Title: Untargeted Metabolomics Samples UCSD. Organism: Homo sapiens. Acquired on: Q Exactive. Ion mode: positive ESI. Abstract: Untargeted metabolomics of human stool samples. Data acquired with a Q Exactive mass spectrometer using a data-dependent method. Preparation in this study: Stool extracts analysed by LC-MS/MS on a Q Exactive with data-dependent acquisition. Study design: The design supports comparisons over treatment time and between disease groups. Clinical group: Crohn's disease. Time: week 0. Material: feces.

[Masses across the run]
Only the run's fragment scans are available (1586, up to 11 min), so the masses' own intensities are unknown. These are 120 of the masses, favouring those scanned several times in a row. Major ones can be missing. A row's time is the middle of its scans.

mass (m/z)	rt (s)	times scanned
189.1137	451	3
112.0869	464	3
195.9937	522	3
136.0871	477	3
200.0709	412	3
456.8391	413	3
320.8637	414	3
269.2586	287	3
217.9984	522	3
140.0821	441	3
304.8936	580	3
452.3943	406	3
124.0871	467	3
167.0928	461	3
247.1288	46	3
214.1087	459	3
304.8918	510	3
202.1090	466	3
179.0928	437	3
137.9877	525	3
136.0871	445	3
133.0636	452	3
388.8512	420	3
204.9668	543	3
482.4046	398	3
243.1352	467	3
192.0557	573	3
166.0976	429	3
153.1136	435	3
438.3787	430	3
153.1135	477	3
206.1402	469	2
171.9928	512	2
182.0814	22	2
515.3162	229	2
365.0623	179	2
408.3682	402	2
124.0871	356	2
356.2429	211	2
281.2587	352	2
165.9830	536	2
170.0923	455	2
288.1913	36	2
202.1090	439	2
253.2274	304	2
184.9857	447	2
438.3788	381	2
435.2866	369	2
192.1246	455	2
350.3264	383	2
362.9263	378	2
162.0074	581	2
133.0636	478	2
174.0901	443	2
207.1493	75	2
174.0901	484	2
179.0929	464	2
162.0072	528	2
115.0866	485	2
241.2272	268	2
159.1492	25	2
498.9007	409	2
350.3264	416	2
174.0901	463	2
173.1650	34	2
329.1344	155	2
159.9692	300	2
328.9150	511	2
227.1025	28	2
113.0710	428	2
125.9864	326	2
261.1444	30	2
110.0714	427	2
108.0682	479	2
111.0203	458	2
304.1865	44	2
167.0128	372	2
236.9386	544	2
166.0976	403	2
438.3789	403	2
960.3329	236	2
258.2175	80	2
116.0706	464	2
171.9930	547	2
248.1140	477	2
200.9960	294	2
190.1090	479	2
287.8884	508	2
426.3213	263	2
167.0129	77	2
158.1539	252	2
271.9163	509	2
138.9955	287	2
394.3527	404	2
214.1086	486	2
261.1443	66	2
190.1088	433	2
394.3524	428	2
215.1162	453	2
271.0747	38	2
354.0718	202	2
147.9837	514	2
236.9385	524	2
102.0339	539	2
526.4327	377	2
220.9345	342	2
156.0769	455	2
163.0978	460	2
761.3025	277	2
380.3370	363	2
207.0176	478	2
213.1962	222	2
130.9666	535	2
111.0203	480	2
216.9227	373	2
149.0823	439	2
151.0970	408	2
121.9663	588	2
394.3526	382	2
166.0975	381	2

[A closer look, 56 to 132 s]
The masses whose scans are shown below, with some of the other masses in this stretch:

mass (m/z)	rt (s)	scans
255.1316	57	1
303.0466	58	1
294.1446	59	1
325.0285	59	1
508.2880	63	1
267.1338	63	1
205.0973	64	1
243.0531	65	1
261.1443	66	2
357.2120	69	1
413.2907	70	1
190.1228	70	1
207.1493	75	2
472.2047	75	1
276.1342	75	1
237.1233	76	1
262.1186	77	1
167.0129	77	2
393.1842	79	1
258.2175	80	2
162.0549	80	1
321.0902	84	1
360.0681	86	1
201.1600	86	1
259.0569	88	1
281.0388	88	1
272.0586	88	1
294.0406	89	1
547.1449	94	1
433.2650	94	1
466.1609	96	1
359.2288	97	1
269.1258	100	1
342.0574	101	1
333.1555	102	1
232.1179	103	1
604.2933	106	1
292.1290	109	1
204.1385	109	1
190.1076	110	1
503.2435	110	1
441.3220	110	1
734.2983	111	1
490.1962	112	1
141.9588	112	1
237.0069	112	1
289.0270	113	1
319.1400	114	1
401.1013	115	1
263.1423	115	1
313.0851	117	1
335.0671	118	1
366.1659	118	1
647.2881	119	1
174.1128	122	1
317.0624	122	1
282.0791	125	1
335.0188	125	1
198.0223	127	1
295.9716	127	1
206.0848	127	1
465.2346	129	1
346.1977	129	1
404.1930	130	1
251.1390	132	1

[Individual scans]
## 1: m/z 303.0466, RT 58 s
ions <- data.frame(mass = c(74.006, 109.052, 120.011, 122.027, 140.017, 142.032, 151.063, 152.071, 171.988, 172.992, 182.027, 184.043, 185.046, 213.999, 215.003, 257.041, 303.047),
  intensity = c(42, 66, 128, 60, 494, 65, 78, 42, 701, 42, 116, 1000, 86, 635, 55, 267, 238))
Ion C11H15N2O4S2+, likely [M+H]+ of C11H14N2O4S2; structure open. Likely class: Carboxylic acids and derivatives.
Peak assignments: 303.047 precursor; 257.041 C10H13N2O2S2+; 213.999 C8H8NO2S2+; 184.043 C8H10NO2S+; 182.027 C8H8NO2S+; 171.988 C6H6NOS2+; 152.071 C8H10NO2+; 142.032 C6H8NOS+; 140.017 C6H6NOS+; 122.027 C3H8NO2S+; 120.011 C3H6NO2S+; 74.006 C2H4NS+
Structure candidates for C11H14N2O4S2 [M+H]+, most likely first: CC(=O)Nc1ccc(O)c(SSCC(N)C(=O)O)c1 (in silico): 0.19; CC(=O)Nc1ccc(O)cc1SSCC(N)C(=O)O (in silico): 0.03; other: 0.78

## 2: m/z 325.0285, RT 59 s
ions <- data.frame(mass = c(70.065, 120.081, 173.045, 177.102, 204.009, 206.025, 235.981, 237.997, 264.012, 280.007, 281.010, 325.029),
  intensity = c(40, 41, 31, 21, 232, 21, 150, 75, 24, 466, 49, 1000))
Appears at about the same time as scan 1, and together they fit one molecule, C11H14N2O4S2, as [M+H]+ there and [M+Na]+ here. So this ion is probably C11H14N2NaO4S2+.
Peak assignments: 325.029 precursor; 280.007 C10H11NNaO3S2+; 264.012 C10H11NNaO2S2+; 237.997 C8H9NNaO2S2+; 235.981 C8H7NNaO2S2+; 206.025 C8H9NNaO2S+; 204.009 C8H7NNaO2S+; 177.102 C10H13N2O+; 120.081 C8H10N+; 70.065 C4H8N+

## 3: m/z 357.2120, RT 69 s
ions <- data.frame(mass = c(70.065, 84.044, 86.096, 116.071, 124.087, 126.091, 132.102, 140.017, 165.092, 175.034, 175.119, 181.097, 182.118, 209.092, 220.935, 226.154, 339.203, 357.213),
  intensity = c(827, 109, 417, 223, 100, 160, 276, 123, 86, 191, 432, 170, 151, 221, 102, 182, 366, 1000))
Ion C16H29N4O5+, likely [M+H]+ of C16H28N4O5; structure open. This scan alone may not settle the call.
Peak assignments: 357.213 precursor; 339.203 C16H27N4O4+; 226.154 C11H20N3O2+; 209.092 C10H13N2O3+; 182.118 C10H16NO2+; 181.097 C9H13N2O2+; 175.119 C6H15N4O2+; 165.092 C10H13O2+; 132.102 C6H14NO2+; 126.091 C7H12NO+; 124.087 C6H10N3+; 116.071 C5H10NO2+; 86.096 C5H12N+; 84.044 C4H6NO+; 70.065 C4H8N+

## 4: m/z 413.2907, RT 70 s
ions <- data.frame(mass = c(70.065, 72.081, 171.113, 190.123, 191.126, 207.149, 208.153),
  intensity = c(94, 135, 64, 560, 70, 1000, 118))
The ion is C24H37N4O2+. Likely class: Benzene and substituted derivatives.
Peak assignments: 207.149 C12H19N2O+; 190.123 C12H16NO+; 171.113 C8H15N2O2+; 72.081 C4H10N+; 70.065 C4H8N+

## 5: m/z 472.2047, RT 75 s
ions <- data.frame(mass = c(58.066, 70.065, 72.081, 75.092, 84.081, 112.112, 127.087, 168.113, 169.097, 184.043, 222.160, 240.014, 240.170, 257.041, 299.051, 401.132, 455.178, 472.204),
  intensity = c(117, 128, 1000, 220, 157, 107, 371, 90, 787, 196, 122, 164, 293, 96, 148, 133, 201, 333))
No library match. Formula candidates: C22H31N3NaO7+ 0.24. Mass differences fit NH3 to 455.178. Fragments with one fitting formula: 169.097 C8H13N2O2+, 168.113 C8H14N3O+, 127.087 C6H11N2O+, 112.112 C7H14N+, 84.081 C5H10N+, 75.092 C3H11N2+, 72.081 C4H10N+, 70.065 C4H8N+, 58.066 C3H8N+. Possible markers: 84.081 (lysine or pipecolate immonium).

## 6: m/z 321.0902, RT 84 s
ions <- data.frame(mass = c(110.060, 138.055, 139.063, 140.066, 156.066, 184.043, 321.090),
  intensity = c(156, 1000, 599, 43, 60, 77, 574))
Level 4: C15H16N2O4S | [M+H]+.
Peak assignments: 321.090 precursor; 184.043 C8H10NO2S+; 156.066 C7H10NO3+; 139.063 C7H9NO2+•; 138.055 C7H8NO2+; 110.060 C6H8NO+

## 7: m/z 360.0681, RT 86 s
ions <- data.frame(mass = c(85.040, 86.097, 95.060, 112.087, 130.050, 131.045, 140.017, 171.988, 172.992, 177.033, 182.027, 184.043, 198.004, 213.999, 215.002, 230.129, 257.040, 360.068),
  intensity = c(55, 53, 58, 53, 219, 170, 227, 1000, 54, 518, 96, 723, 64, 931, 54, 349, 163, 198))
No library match. Formula candidates: C13H18N3O5S2+ 0.81. The first would be C13H17N3O5S2 as [M+H]+. Under C13H18N3O5S2+: fragments: 213.999 C8H8NO2S2+, 198.004 C8H8NOS2+, 184.043 C8H10NO2S+, 182.027 C8H8NO2S+, 171.988 C6H6NOS2+, 140.017 C6H6NOS+, 131.045 C4H7N2O3+, 130.050 C5H8NO3+, 112.087 C5H10N3+, 95.060 C5H7N2+, 86.097 C5H12N+, 85.040 C3H5N2O+.

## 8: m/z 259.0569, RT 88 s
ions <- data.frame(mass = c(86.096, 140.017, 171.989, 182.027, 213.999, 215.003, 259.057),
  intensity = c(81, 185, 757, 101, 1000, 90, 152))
Ion formula probably C10H15N2O2S2+.
Peak assignments: 259.057 precursor; 213.999 C8H8NO2S2+; 182.027 C8H8NO2S+; 171.989 C6H6NOS2+; 140.017 C6H6NOS+; 86.096 C5H12N+

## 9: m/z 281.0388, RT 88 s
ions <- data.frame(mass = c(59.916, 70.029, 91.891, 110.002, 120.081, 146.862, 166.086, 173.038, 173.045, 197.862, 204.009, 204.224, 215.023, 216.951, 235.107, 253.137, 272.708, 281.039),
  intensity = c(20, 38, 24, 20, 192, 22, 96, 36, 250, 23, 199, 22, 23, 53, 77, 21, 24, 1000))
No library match. No formula scored well. Fragments with one fitting formula: 173.045 C7H9O5+, 70.029 C3H4NO+.

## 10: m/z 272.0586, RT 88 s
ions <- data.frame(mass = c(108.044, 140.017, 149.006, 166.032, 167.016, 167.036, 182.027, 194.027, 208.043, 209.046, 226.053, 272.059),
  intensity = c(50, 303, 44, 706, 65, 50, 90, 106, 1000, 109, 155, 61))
Ion C11H14NO5S+, likely [M+H]+ of C11H13NO5S; structure open.
Peak assignments: 272.059 precursor; 226.053 C10H12NO3S+; 208.043 C10H10NO2S+; 194.027 C9H8NO2S+; 182.027 C8H8NO2S+; 167.016 C8H7O2S+; 166.032 C8H8NOS+; 149.006 C8H5OS+; 140.017 C6H6NOS+; 108.044 C6H6NO+
Structure candidates for C11H13NO5S [M+H]+, most likely first: CC(=O)Nc1ccc(O)c(SCC(O)C(=O)O)c1 (in silico): 0.22; other: 0.78

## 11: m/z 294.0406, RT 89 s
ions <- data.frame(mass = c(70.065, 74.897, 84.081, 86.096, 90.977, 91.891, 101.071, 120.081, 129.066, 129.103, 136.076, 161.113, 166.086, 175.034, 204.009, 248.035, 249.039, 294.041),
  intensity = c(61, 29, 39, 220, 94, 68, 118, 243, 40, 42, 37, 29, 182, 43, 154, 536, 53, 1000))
Comes out with scan 10, and together they fit one molecule, C11H13NO5S, as [M+H]+ there and [M+Na]+ here. That would make the ion C11H13NNaO5S+.
Peak assignments: 294.041 precursor; 248.035 C10H11NNaO3S+; 204.009 C8H7NNaO2S+; 166.086 C9H12NO2+; 136.076 C8H10NO+; 120.081 C8H10N+; 84.081 C5H10N+; 70.065 C4H8N+

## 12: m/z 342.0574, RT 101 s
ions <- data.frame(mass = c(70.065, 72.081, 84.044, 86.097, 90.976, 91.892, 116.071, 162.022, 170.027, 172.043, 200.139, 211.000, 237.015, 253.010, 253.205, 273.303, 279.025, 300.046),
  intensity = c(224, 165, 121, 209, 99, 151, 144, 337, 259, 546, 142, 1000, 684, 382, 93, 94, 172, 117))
Ion C13H16N3O4S2+, likely [M+H]+ of C13H15N3O4S2; structure open.
Peak assignments: 279.025 C12H11N2O2S2+; 253.010 C10H9N2O2S2+; 237.015 C10H9N2OS2+; 211.000 C8H7N2OS2+; 172.043 C7H10NO2S+; 170.027 C7H8NO2S+; 162.022 C5H8NO3S+; 116.071 C5H10NO2+; 86.097 C5H12N+; 84.044 C4H6NO+; 72.081 C4H10N+; 70.065 C4H8N+

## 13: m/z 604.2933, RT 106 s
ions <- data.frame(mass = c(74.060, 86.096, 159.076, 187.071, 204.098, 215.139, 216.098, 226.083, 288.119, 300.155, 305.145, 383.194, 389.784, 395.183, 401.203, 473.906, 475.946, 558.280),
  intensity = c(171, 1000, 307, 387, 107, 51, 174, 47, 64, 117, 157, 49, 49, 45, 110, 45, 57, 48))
Ion C24H42N7O11+, likely [M+H]+ of C24H41N7O11; structure open.
Peak assignments: 305.145 C11H21N4O6+; 300.155 C13H22N3O5+; 288.119 C11H18N3O6+; 216.098 C8H14N3O4+; 215.139 C10H19N2O3+; 204.098 C7H14N3O4+; 187.071 C7H11N2O4+; 159.076 C6H11N2O3+; 86.096 C5H12N+; 74.060 C3H8NO+

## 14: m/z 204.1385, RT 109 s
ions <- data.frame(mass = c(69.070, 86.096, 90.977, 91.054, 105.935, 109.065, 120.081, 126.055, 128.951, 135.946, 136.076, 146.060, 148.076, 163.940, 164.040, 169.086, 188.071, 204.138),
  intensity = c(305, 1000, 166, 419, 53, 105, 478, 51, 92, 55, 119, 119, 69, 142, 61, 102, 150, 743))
The ion is C13H18NO+. Likely class: Benzene and substituted derivatives.
Peak assignments: 204.138 precursor; 148.076 C9H10NO+; 146.060 C9H8NO+; 136.076 C8H10NO+; 120.081 C8H10N+; 109.065 C7H9O+; 91.054 C7H7+; 86.096 C5H12N+; 69.070 C5H9+

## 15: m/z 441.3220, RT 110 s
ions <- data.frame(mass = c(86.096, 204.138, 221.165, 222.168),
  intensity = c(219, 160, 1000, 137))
The ion is C26H41N4O2+. Likely class: Benzene and substituted derivatives.
Peak assignments: 221.165 C13H21N2O+; 204.138 C13H18NO+; 86.096 C5H12N+

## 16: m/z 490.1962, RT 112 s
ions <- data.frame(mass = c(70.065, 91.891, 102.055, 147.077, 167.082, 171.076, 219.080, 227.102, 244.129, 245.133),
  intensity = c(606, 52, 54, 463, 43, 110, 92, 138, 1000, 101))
Ion C19H32N5O8S+, likely [M+H]+ of C19H31N5O8S; structure open. Likely class: Polypeptides.
Peak assignments: 244.129 C10H18N3O4+; 227.102 C10H15N2O4+; 219.080 C8H15N2O3S+; 171.076 C7H11N2O3+; 167.082 C8H11N2O2+; 147.077 C5H11N2O3+; 102.055 C4H8NO2+; 70.065 C4H8N+
Structure candidates for C19H31N5O8S [M+H]+, most likely first: CSCCC(NC(=O)C(N)CC(=O)O)C(=O)N1CCCC1C(=O)NC(CCC(N)=O)C(=O)O (in silico): 0.16; CSCCC(N)C(=O)NC(CC(=O)O)C(=O)N1CCCC1C(=O)NC(CCC(N)=O)C(=O)O (in silico): 0.03; other: 0.81

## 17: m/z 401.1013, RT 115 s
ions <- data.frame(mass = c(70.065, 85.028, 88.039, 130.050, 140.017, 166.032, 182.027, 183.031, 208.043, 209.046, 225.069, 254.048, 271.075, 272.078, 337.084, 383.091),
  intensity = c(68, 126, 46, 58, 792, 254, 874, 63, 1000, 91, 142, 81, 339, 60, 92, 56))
Ion C16H21N2O8S+, likely [M+H]+ of C16H20N2O8S; structure open. Likely class: Carboxylic acids and derivatives.
Peak assignments: 383.091 C16H19N2O7S+; 271.075 C11H15N2O4S+; 254.048 C11H12NO4S+; 225.069 C10H13N2O2S+; 208.043 C10H10NO2S+; 182.027 C8H8NO2S+; 166.032 C8H8NOS+; 140.017 C6H6NOS+; 130.050 C5H8NO3+; 88.039 C3H6NO2+; 85.028 C4H5O2+; 70.065 C4H8N+

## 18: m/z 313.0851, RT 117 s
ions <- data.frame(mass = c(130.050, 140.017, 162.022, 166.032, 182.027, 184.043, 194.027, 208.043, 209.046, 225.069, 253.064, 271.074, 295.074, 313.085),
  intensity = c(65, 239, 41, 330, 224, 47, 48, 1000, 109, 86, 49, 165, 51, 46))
Likely Acetaminophen mercapturate, CC(=O)Nc1ccc(O)c(SCC(NC(C)=O)C(=O)O)c1 (C13H16N2O5S, [M+H]+). Likely class: Carboxylic acids and derivatives.
Peak assignments: 313.085 precursor; 295.074 C13H15N2O4S+; 271.074 C11H15N2O4S+; 253.064 C11H13N2O3S+; 225.069 C10H13N2O2S+; 208.043 C10H10NO2S+; 194.027 C9H8NO2S+; 184.043 C8H10NO2S+ from *Sc1cc(NC(C)=O)ccc1O; 182.027 C8H8NO2S+ from *Sc1cc(NC(C)=O)ccc1O; 166.032 C8H8NOS+; 162.022 C5H8NO3S+ from *SCC(NC(C)=O)C(=O)O; 140.017 C6H6NOS+; 130.050 C5H8NO3+ from *CC(NC(C)=O)C(=O)O
Structure candidates for C13H16N2O5S [M+H]+, most likely first: Acetaminophen mercapturate, CC(=O)Nc1ccc(O)c(SCC(NC(C)=O)C(=O)O)c1: 0.75; other: 0.25

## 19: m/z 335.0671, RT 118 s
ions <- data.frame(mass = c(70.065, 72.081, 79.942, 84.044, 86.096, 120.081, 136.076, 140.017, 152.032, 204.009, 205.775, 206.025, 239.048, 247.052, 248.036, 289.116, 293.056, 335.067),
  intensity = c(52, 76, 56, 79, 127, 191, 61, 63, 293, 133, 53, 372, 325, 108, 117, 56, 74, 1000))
Elutes with scan 18, and the two masses fit one molecule, C13H16N2O5S, as [M+H]+ there and [M+Na]+ here. That would make the ion C13H16N2NaO5S+.
Peak assignments: 335.067 precursor; 293.056 C11H14N2NaO4S+; 248.036 C10H11NNaO3S+; 247.052 C10H12N2NaO2S+; 239.048 C10H11N2O3S+; 206.025 C8H9NNaO2S+; 204.009 C8H7NNaO2S+; 152.032 C5H7NNaO3+; 140.017 C6H6NOS+; 136.076 C8H10NO+; 120.081 C8H10N+; 86.096 C5H12N+; 84.044 C4H6NO+; 72.081 C4H10N+; 70.065 C4H8N+
Structure candidates for C13H16N2O5S [M+Na]+, most likely first: Acetaminophen mercapturate, CC(=O)Nc1ccc(O)c(SCC(NC(C)=O)C(=O)O)c1: 0.48; other: 0.52

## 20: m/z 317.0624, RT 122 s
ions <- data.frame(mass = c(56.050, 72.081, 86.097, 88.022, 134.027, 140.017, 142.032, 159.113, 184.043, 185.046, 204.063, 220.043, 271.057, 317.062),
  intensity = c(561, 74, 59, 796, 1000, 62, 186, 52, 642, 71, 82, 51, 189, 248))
Ion C12H17N2O4S2+, likely [M+H]+ of C12H16N2O4S2; structure open.
Peak assignments: 317.062 precursor; 271.057 C11H15N2O2S2+; 220.043 C11H10NO2S+; 184.043 C8H10NO2S+; 142.032 C6H8NOS+; 140.017 C6H6NOS+; 134.027 C4H8NO2S+; 88.022 C3H6NS+; 86.097 C5H12N+; 72.081 C4H10N+; 56.050 C3H6N+

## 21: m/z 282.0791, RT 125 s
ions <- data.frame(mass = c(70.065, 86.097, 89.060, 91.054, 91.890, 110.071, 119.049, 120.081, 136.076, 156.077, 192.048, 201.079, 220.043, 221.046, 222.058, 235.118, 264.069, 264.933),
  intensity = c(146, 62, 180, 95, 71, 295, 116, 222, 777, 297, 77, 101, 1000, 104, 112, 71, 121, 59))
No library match. Formula candidates: C13H16NO4S+ 0.38. Mass differences fit H2O to 264.069, C2H4O2 to 222.058. Fragments with one fitting formula: 156.077 C6H10N3O2+, 136.076 C8H10NO+, 120.081 C8H10N+, 91.054 C7H7+, 89.060 C4H9O2+, 86.097 C5H12N+, 70.065 C4H8N+. Possible markers: 136.076 (tyrosine immonium), 120.081 (phenylalanine immonium), 89.060 (polyethylene glycol unit).

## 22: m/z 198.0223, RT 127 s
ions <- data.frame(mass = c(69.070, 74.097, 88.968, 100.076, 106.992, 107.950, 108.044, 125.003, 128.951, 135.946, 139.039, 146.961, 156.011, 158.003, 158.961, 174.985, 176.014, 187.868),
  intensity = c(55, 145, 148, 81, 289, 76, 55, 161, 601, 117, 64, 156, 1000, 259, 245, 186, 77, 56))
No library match. No formula scored well. Mass differences fit C2H2O to 156.011. Fragments with one fitting formula: 139.039 C7H7O3+, 108.044 C6H6NO+.

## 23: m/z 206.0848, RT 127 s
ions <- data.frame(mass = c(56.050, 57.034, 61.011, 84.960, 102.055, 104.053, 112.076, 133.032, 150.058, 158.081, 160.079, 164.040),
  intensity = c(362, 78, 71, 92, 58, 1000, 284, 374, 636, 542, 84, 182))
Level 2: C8H15NO3S | [M+H]+ | CCC(=O)NC(CCSC)C(=O)O.
Peak assignments: 160.079 C7H14NOS+; 158.081 C7H12NO3+; 150.058 C5H12NO2S+ from *NC(CCSC)C(=O)O; 133.032 C5H9O2S+ from *C(CCSC)C(=O)O; 112.076 C6H10NO+; 104.053 C4H10NS+; 102.055 C4H8NO2+; 61.011 C2H5S+; 57.034 C3H5O+; 56.050 C3H6N+

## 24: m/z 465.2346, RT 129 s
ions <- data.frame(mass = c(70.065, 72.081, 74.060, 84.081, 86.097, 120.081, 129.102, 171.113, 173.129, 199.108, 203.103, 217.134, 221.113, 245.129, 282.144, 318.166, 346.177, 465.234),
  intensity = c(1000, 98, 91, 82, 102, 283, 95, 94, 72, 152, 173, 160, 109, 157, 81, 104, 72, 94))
Ion C22H33N4O7+, likely [M+H]+ of C22H32N4O7; structure open. Likely class: Polypeptides.
Peak assignments: 465.234 precursor; 346.177 C18H24N3O4+; 318.166 C13H24N3O6+; 282.144 C13H20N3O4+; 245.129 C14H17N2O2+; 221.113 C8H17N2O5+; 217.134 C13H17N2O+; 203.103 C8H15N2O4+; 199.108 C9H15N2O3+; 173.129 C8H17N2O2+; 171.113 C8H15N2O2+; 129.102 C6H13N2O+; 120.081 C8H10N+; 86.097 C5H12N+; 84.081 C5H10N+; 74.060 C3H8NO+; 72.081 C4H10N+; 70.065 C4H8N+
Structure candidates for C22H32N4O7 [M+H]+, most likely first: CC(O)C(NC(=O)C(NC(=O)C1CCCN1C(=O)C(N)Cc1ccccc1)C(C)O)C(=O)O (in silico): 0.20; other: 0.80

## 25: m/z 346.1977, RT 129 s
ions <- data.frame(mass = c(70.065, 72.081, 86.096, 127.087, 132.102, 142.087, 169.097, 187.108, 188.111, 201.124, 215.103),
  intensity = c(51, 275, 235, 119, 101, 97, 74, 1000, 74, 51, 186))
Tentatively Asp-Val-Leu, CC(C)CC(NC(=O)C(NC(=O)C(N)CC(=O)O)C(C)C)C(=O)O or a related isomer (C15H27N3O6, [M+H]+). Likely class: Polypeptides.
Peak assignments: 215.103 C9H15N2O4+; 201.124 C9H17N2O3+; 187.108 C8H15N2O3+; 169.097 C8H13N2O2+; 142.087 C7H12NO2+; 132.102 C6H14NO2+; 127.087 C6H11N2O+; 86.096 C5H12N+; 72.081 C4H10N+; 70.065 C4H8N+
Structure candidates for C15H27N3O6 [M+H]+, most likely first: Asp-Val-Leu, CC(C)CC(NC(=O)C(NC(=O)C(N)CC(=O)O)C(C)C)C(=O)O: 0.29; Asp-Val-Ile, CCC(C)C(NC(=O)C(NC(=O)C(N)CC(=O)O)C(C)C)C(=O)O: 0.12; other: 0.59

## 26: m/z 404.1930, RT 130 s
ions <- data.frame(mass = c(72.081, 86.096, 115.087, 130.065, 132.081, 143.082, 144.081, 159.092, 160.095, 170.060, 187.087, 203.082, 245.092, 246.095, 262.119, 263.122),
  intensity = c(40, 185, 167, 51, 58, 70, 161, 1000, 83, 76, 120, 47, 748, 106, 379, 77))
Ion C19H26N5O5+, likely [M+H]+ of C19H25N5O5; structure open. Likely class: Polypeptides.
Peak assignments: 262.119 C13H16N3O3+; 245.092 C13H13N2O3+; 203.082 C11H11N2O2+; 187.087 C11H11N2O+; 170.060 C11H8NO+; 159.092 C10H11N2+; 144.081 C10H10N+; 143.082 C6H11N2O2+; 132.081 C9H10N+; 130.065 C9H8N+; 115.087 C5H11N2O+; 86.096 C5H12N+; 72.081 C4H10N+
Structure candidates for C19H25N5O5 [M+H]+, most likely first: CC(N)C(=O)NC(C)C(=O)NC(Cc1c[nH]c2ccccc12)C(=O)NCC(=O)O (in silico): 0.22; other: 0.78

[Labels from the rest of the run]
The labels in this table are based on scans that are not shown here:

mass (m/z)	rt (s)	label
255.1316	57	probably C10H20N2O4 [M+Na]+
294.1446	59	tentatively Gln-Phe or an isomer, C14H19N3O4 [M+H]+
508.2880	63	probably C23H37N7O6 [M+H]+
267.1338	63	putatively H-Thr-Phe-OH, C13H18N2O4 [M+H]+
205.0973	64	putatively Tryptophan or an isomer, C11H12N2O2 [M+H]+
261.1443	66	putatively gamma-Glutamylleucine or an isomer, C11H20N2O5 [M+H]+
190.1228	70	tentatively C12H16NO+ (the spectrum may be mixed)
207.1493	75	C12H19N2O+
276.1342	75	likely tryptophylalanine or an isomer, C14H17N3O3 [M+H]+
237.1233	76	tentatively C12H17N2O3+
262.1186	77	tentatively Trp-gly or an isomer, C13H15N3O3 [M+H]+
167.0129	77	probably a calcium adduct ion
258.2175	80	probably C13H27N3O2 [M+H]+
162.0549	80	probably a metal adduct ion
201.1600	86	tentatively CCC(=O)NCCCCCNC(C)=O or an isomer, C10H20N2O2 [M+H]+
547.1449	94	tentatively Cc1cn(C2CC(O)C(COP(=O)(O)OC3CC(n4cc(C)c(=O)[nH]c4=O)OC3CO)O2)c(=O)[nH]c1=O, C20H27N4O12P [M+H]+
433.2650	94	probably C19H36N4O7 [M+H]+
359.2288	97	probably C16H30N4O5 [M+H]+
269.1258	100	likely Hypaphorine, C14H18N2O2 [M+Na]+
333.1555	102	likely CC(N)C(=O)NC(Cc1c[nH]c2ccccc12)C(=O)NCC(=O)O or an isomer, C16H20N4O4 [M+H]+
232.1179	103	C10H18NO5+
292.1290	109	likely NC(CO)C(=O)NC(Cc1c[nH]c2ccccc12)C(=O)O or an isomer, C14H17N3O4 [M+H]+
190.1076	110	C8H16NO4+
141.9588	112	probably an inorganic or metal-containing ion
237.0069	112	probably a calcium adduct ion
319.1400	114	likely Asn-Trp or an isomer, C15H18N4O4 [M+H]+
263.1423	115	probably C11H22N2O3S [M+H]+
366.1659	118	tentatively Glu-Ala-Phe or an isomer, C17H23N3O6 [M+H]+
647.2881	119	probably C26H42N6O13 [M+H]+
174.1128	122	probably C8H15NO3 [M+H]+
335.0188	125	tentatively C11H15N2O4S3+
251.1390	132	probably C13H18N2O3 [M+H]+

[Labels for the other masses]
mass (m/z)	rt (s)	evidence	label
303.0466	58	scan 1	probably C11H14N2O4S2 [M+H]+
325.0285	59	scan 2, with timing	probably [M+Na]+ of the molecule that gives 303.0466 (C11H14N2O4S2)
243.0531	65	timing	probably [M+K]+ of the molecule that gives 205.0973 (putatively Tryptophan or an isomer)
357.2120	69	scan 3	probably C16H28N4O5 [M+H]+
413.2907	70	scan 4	C24H37N4O2+
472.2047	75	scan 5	unassigned
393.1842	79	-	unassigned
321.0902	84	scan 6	probably C15H16N2O4S [M+H]+
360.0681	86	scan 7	unassigned
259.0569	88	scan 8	tentatively C10H15N2O2S2+
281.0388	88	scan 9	unassigned
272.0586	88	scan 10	probably C11H13NO5S [M+H]+
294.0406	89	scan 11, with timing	probably [M+Na]+ of the molecule that gives 272.0586 (C11H13NO5S)
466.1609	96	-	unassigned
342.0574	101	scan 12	probably C13H15N3O4S2 [M+H]+
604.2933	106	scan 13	probably C24H41N7O11 [M+H]+
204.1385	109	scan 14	C13H18NO+
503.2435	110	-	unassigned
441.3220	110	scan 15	C26H41N4O2+
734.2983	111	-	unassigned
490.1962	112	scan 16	probably C19H31N5O8S [M+H]+
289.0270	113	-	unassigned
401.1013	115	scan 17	probably C16H20N2O8S [M+H]+
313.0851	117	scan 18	likely Acetaminophen mercapturate, C13H16N2O5S [M+H]+
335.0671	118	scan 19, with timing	probably [M+Na]+ of the molecule that gives 313.0851 (likely Acetaminophen mercapturate)
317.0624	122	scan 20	probably C12H16N2O4S2 [M+H]+
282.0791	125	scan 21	unassigned
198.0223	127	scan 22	unassigned
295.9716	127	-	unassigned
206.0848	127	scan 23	putatively CCC(=O)NC(CCSC)C(=O)O, C8H15NO3S [M+H]+
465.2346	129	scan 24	probably C22H32N4O7 [M+H]+
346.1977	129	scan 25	tentatively Asp-Val-Leu or an isomer, C15H27N3O6 [M+H]+
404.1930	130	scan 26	probably C19H25N5O5 [M+H]+

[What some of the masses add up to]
- At 58 s, 2 masses probably come from one molecule, C11H14N2O4S2: 303.0466 [M+H]+ and 325.0285 [M+Na]+.
- At 64 s, 2 masses probably come from one molecule, putatively Tryptophan or an isomer (C11H12N2O2): 205.0973 [M+H]+ and 243.0531 [M+K]+.
- At 88 s, 2 masses probably come from one molecule, C11H13NO5S: 272.0586 [M+H]+ and 294.0406 [M+Na]+.
- At 117 s, 2 masses probably come from one molecule, likely Acetaminophen mercapturate (C13H16N2O5S): 313.0851 [M+H]+ and 335.0671 [M+Na]+.